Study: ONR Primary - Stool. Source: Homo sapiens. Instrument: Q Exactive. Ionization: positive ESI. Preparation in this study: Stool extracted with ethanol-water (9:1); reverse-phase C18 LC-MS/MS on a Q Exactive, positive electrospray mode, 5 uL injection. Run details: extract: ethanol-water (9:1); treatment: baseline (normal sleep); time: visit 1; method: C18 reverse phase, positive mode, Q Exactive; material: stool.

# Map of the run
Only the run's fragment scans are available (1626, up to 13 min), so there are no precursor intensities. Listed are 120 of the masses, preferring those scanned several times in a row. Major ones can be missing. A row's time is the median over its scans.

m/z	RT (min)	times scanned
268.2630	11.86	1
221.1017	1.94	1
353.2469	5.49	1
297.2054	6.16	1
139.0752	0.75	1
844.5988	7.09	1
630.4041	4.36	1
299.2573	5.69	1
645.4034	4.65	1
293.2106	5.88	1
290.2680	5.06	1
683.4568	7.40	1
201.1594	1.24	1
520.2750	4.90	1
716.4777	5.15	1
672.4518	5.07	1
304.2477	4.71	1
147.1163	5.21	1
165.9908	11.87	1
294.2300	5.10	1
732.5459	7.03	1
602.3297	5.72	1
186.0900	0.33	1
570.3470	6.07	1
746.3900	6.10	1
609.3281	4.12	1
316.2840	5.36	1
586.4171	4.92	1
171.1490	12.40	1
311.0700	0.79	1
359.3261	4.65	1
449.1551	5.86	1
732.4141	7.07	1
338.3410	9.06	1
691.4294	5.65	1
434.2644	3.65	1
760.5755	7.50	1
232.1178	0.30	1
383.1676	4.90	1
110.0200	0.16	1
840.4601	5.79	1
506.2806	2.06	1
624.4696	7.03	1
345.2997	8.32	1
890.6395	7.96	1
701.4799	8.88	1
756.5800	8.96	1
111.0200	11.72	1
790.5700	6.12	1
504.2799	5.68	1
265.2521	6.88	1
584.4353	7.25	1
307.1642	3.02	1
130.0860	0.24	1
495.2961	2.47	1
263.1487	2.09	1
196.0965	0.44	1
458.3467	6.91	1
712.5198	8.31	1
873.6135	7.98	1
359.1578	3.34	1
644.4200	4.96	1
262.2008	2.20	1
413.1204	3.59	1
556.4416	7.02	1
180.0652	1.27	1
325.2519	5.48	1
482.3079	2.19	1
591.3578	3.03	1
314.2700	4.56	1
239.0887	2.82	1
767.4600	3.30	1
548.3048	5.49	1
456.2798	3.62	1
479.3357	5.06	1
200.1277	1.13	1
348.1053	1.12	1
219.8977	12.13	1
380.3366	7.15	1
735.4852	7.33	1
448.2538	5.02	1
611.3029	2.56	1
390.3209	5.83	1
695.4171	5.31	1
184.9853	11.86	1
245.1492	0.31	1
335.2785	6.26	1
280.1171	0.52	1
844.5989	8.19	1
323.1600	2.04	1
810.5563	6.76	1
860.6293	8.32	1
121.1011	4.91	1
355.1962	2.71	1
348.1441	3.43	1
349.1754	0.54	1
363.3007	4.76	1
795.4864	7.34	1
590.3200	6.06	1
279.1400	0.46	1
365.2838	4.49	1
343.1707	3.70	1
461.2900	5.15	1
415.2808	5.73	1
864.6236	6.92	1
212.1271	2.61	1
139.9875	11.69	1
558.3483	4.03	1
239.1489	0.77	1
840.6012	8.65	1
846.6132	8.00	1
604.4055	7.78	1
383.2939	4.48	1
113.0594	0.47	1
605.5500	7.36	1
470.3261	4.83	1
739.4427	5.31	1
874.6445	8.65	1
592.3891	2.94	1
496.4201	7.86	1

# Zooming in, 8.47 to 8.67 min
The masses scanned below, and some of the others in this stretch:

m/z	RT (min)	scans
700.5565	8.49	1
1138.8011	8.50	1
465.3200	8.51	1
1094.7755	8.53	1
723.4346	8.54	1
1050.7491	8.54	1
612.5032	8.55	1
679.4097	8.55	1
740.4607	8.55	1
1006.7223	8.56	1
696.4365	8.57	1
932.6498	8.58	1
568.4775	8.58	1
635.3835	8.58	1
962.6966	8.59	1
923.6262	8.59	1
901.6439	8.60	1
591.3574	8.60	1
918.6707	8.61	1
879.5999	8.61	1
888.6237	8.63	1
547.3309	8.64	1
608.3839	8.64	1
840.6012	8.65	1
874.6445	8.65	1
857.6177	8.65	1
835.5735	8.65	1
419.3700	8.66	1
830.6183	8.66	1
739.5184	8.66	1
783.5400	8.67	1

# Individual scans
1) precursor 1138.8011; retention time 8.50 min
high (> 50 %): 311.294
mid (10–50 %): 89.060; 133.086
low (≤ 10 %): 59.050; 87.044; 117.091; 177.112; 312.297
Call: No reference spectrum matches. Formula: undetermined. Fragments with one fitting formula: 89.060 C4H9O2+, 87.044 C4H7O2+. Possible markers: 89.060 (polyethylene glycol unit).

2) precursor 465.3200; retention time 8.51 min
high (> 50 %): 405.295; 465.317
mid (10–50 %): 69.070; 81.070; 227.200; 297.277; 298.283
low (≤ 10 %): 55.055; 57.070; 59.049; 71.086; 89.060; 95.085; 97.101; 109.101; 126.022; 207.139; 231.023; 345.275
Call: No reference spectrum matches. Formula: undetermined. Fragments with one fitting formula: 109.101 C8H13+, 97.101 C7H13+, 95.085 C7H11+, 89.060 C4H9O2+, 81.070 C6H9+, 71.086 C5H11+, 69.070 C5H9+, 59.049 C3H7O+, 57.070 C4H9+, 55.055 C4H7+.

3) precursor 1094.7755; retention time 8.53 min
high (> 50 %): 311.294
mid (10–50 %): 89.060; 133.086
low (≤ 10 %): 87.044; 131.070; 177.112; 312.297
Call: C54H112NO20+; most likely C54H108O20 as [M+NH4]+. No structure assigned. Estimated probability 0.80.
Fragment ions:
311.294 C20H39O2+
89.060 C4H9O2+
87.044 C4H7O2+
Candidates for C54H108O20 [M+NH4]+, with the chance of each:
0.22 CCCCCCCCCCCCCCCCCC(=O)OCCOCCOCCOCCOCCOCCOCCOCCOCCOCCOCCOCCOCCOCCOCCOCCOCCOCCO (in silico)
0.78 other

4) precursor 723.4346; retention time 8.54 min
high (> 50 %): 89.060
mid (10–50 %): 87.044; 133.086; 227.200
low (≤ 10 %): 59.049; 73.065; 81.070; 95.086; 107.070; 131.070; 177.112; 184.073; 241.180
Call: HO-PEG16-OH, OCCOCCOCCOCCOCCOCCOCCOCCOCCOCCOCCOCCOCCOCCOCCOCCO or a close isomer (C32H66O17, [M+H]+). Estimated probability 0.94.
Fragment ions:
241.180 C14H25O3+
227.200 C14H27O2+
177.112 C8H17O4+
131.070 C6H11O3+
89.060 C4H9O2+
87.044 C4H7O2+
Candidates for C32H66O17 [M+H]+, with the chance of each:
0.47 HO-PEG16-OH, OCCOCCOCCOCCOCCOCCOCCOCCOCCOCCOCCOCCOCCOCCOCCOCCO
0.53 other

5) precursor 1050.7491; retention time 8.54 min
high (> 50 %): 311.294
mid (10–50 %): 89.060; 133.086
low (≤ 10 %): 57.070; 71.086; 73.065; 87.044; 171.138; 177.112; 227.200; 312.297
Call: C52H108NO19+; most likely C52H104O19 as [M+NH4]+. No structure assigned. Estimated probability 0.92.
Fragment ions:
311.294 C20H39O2+
227.200 C14H27O2+
171.138 C10H19O2+
89.060 C4H9O2+
87.044 C4H7O2+
Candidates for C52H104O19 [M+NH4]+, with the chance of each:
0.19 CCCCCCCCCCCCCCCCCC(=O)OCCOCCOCCOCCOCCOCCOCCOCCOCCOCCOCCOCCOCCOCCOCCOCCOCCO (in silico)
0.81 other

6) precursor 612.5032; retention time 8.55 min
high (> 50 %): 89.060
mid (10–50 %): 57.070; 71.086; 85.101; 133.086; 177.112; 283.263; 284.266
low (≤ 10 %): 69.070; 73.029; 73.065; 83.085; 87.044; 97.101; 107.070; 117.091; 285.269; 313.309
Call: C32H70NO9+; most likely C32H66O9 as [M+NH4]+. No structure assigned. Estimated probability 0.93.
Fragment ions:
283.263 C18H35O2+
117.091 C6H13O2+
97.101 C7H13+
87.044 C4H7O2+
85.101 C6H13+
83.085 C6H11+
73.065 C4H9O+
73.029 C3H5O2+
71.086 C5H11+
69.070 C5H9+
57.070 C4H9+
Candidates for C32H66O9 [M+NH4]+, with the chance of each:
0.43 CCCCCCCCCCCCCCCCOCCOCCOCCOCCOCCOCCOCCOCCO
0.57 other

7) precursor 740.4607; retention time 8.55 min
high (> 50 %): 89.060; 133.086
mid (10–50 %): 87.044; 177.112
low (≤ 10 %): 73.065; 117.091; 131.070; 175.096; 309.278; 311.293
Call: Elutes with scan 4, and together they fit one molecule, C32H66O17, as [M+H]+ there and [M+NH4]+ here. HO-PEG16-OH, OCCOCCOCCOCCOCCOCCOCCOCCOCCOCCOCCOCCOCCOCCOCCOCCO or a close isomer (C32H66O17, [M+NH4]+). Estimated probability 0.91.
Fragment ions:
309.278 C20H37O2+
177.112 C8H17O4+
131.070 C6H11O3+
89.060 C4H9O2+
87.044 C4H7O2+
Candidates for C32H66O17 [M+NH4]+, with the chance of each:
0.42 HO-PEG16-OH, OCCOCCOCCOCCOCCOCCOCCOCCOCCOCCOCCOCCOCCOCCOCCOCCO
0.58 other

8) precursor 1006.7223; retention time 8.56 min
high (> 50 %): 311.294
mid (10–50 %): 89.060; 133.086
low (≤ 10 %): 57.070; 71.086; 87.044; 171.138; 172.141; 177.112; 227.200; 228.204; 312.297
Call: C50H104NO18+; most likely C50H100O18 as [M+NH4]+. No structure assigned. Estimated probability 0.91.
Fragment ions:
311.294 C20H39O2+
227.200 C14H27O2+
171.138 C10H19O2+
89.060 C4H9O2+
87.044 C4H7O2+
Candidates for C50H100O18 [M+NH4]+, with the chance of each:
0.21 CCCCCCCCCCCCCCCCCC(=O)OCCOCCOCCOCCOCCOCCOCCOCCOCCOCCOCCOCCOCCOCCOCCOCCO (in silico)
0.79 other

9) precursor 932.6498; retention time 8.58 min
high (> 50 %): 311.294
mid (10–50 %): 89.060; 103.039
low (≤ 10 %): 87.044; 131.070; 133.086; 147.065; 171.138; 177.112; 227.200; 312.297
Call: C46H94NO17+; most likely C46H90O17 as [M+NH4]+. No structure assigned. Estimated probability 0.97.
Fragment ions:
311.294 C20H39O2+
171.138 C10H19O2+
103.039 C4H7O3+
89.060 C4H9O2+
87.044 C4H7O2+
Candidates for C46H90O17 [M+NH4]+, with the chance of each:
0.19 CCCCCCCCCCCCCCCCCC(=O)OCCOCCOCCOCCOCCOCCOCCOCCOCCOCCOCCOCCOCCOCC(=O)O (in silico)
0.81 other

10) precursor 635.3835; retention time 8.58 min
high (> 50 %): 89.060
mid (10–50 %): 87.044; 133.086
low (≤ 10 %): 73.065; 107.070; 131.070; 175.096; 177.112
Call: [M+H]+ of C28H58O15; probably HO-PEG14-OH, OCCOCCOCCOCCOCCOCCOCCOCCOCCOCCOCCOCCOCCOCCO or a near isomer. Estimated probability 0.81.
Fragment ions:
177.112 C8H17O4+
89.060 C4H9O2+
87.044 C4H7O2+
Candidates for C28H58O15 [M+H]+, with the chance of each:
0.42 HO-PEG14-OH, OCCOCCOCCOCCOCCOCCOCCOCCOCCOCCOCCOCCOCCOCCO
0.58 other

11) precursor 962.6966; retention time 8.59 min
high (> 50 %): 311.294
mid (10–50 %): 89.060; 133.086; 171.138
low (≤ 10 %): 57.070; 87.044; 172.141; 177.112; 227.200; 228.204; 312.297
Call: C48H100NO17+; most likely C48H96O17 as [M+NH4]+. No structure assigned. Estimated probability 0.92.
Fragment ions:
311.294 C20H39O2+
227.200 C14H27O2+
171.138 C10H19O2+
89.060 C4H9O2+
87.044 C4H7O2+
Candidates for C48H96O17 [M+NH4]+, with the chance of each:
0.20 CCCCCCCCCCCCCCCCCC(=O)OCCOCCOCCOCCOCCOCCOCCOCCOCCOCCOCCOCCOCCOCCOCCO (in silico)
0.80 other

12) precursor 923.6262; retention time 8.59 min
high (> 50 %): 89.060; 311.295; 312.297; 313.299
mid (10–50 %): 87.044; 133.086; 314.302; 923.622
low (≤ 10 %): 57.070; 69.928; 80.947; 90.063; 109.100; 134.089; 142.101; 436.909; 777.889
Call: Best ion formula, uncertain: C46H92NaO16+.

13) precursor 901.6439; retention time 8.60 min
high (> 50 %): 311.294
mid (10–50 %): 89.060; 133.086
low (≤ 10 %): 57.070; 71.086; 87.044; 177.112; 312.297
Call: Best ion formula, uncertain: C46H93O16+. Estimated probability 0.62.
Fragment ions:
311.294 C20H39O2+
89.060 C4H9O2+
87.044 C4H7O2+
Candidates for C46H92O16 [M+H]+, with the chance of each:
0.49 CCCCCCCCCCCCCCCCCC(=O)OCCOCCOCCOCCOCCOCCOCCOCCOCCOCCOCCOCCOCCOCCO
0.51 other

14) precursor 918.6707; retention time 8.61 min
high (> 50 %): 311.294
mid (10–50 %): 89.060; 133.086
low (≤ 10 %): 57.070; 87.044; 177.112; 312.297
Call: [M+NH4]+ of C46H92O16; probably CCCCCCCCCCCCCCCCCC(=O)OCCOCCOCCOCCOCCOCCOCCOCCOCCOCCOCCOCCOCCOCCO or a near isomer. Estimated probability 0.70.
Fragment ions:
311.294 C20H39O2+
89.060 C4H9O2+

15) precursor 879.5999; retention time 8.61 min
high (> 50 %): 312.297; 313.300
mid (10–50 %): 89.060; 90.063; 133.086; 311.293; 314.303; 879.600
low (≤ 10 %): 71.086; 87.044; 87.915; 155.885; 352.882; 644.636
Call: Best ion formula, uncertain: C44H88NaO15+. Another ion of the same compound would help confirm this. Some main peaks are unassigned, so the spectrum may be mixed.

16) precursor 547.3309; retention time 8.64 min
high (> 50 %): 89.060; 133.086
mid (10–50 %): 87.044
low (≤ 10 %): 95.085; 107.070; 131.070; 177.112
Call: [M+H]+ of C24H50O13; probably dodecaethylene glycol, OCCOCCOCCOCCOCCOCCOCCOCCOCCOCCOCCOCCO or a near isomer. Estimated probability 0.82.
Fragment ions:
177.112 C8H17O4+
89.060 C4H9O2+
87.044 C4H7O2+
Candidates for C24H50O13 [M+H]+, with the chance of each:
0.42 dodecaethylene glycol, OCCOCCOCCOCCOCCOCCOCCOCCOCCOCCOCCOCCO
0.58 other

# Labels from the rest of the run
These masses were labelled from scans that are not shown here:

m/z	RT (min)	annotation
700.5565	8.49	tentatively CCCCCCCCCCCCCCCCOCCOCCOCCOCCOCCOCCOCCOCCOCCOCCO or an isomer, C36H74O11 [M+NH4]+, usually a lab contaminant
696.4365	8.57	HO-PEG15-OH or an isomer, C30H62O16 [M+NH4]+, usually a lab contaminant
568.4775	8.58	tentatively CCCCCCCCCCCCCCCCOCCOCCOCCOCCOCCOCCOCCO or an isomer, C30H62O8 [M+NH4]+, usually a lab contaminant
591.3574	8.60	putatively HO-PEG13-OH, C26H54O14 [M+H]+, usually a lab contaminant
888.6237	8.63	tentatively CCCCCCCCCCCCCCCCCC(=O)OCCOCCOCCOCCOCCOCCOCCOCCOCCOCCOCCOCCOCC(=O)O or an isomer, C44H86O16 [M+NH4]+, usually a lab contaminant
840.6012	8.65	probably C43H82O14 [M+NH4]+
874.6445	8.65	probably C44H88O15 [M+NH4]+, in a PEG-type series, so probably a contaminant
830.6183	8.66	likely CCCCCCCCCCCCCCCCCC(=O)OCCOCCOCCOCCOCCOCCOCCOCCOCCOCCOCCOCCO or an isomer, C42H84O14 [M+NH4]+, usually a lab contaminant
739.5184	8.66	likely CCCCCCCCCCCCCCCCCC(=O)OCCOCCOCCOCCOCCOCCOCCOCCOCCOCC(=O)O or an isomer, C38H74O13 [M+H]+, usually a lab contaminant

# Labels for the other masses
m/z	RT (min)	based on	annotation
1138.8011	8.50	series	likely a PEG-type polymer or detergent, one of a series 44.026 Da apart in neutral mass
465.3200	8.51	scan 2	unlabelled
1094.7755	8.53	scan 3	probably C54H108O20 [M+NH4]+, in a PEG-type series, so probably a contaminant
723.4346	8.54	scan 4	HO-PEG16-OH or an isomer, C32H66O17 [M+H]+, usually a lab contaminant
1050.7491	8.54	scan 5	probably C52H104O19 [M+NH4]+, in a PEG-type series, so probably a contaminant
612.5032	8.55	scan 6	probably C32H66O9 [M+NH4]+
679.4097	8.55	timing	probably [M+H]+ of the molecule that gives 696.4365 (HO-PEG15-OH or an isomer), usually a lab contaminant
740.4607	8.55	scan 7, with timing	probably [M+NH4]+ of the molecule that gives 723.4346 (HO-PEG16-OH or an isomer), usually a lab contaminant
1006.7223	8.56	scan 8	probably C50H100O18 [M+NH4]+, in a PEG-type series, so probably a contaminant
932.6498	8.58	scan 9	probably C46H90O17 [M+NH4]+
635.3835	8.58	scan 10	likely HO-PEG14-OH or an isomer, C28H58O15 [M+H]+, usually a lab contaminant
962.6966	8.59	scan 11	probably C48H96O17 [M+NH4]+, in a PEG-type series, so probably a contaminant
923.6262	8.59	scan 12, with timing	probably [M+Na]+ of the molecule that gives 918.6707 (C46H92O16), usually a lab contaminant
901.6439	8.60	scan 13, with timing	probably [M+H]+ of the molecule that gives 918.6707 (C46H92O16), usually a lab contaminant
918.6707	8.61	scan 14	likely CCCCCCCCCCCCCCCCCC(=O)OCCOCCOCCOCCOCCOCCOCCOCCOCCOCCOCCOCCOCCOCCO or an isomer, C46H92O16 [M+NH4]+, usually a lab contaminant
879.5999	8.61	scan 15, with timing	probably [M+Na]+ of the molecule that gives 874.6445 (C44H88O15), in a PEG-type series, so probably a contaminant
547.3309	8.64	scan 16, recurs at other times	likely dodecaethylene glycol or an isomer, C24H50O13 [M+H]+, usually a lab contaminant (perhaps background, or a peak's tail)
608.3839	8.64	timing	probably [M+NH4]+ of the molecule that gives 591.3574 (putatively HO-PEG13-OH), usually a lab contaminant
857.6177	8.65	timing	probably [M+H]+ of the molecule that gives 874.6445 (C44H88O15), in a PEG-type series, so probably a contaminant
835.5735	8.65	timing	probably [M+Na]+ of the molecule that gives 830.6183 (C42H84O14), usually a lab contaminant
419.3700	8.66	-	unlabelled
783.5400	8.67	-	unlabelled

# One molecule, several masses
- At 8.54 min, 2 masses probably come from one molecule, HO-PEG16-OH or an isomer (C32H66O17), usually a lab contaminant: 723.4346 [M+H]+ and 740.4607 [M+NH4]+.
- At 8.57 min, 2 masses probably come from one molecule, HO-PEG15-OH or an isomer (C30H62O16), usually a lab contaminant: 696.4365 [M+NH4]+ and 679.4097 [M+H]+.
- At 8.60 min, 2 masses probably come from one molecule, putatively HO-PEG13-OH (C26H54O14), usually a lab contaminant: 591.3574 [M+H]+ and 608.3839 [M+NH4]+.
- At 8.61 min, 3 masses probably come from one molecule, likely CCCCCCCCCCCCCCCCCC(=O)OCCOCCOCCOCCOCCOCCOCCOCCOCCOCCOCCOCCOCCOCCO or an isomer (C46H92O16), usually a lab contaminant: 918.6707 [M+NH4]+, 901.6439 [M+H]+ and 923.6262 [M+Na]+.
- At 8.65 min, 3 masses probably come from one molecule, C44H88O15, in a PEG-type series, so probably a contaminant: 874.6445 [M+NH4]+, 857.6177 [M+H]+ and 879.5999 [M+Na]+.
- At 8.66 min, 2 masses probably come from one molecule, likely CCCCCCCCCCCCCCCCCC(=O)OCCOCCOCCOCCOCCOCCOCCOCCOCCOCCOCCOCCO or an isomer (C42H84O14), usually a lab contaminant: 830.6183 [M+NH4]+ and 835.5735 [M+Na]+.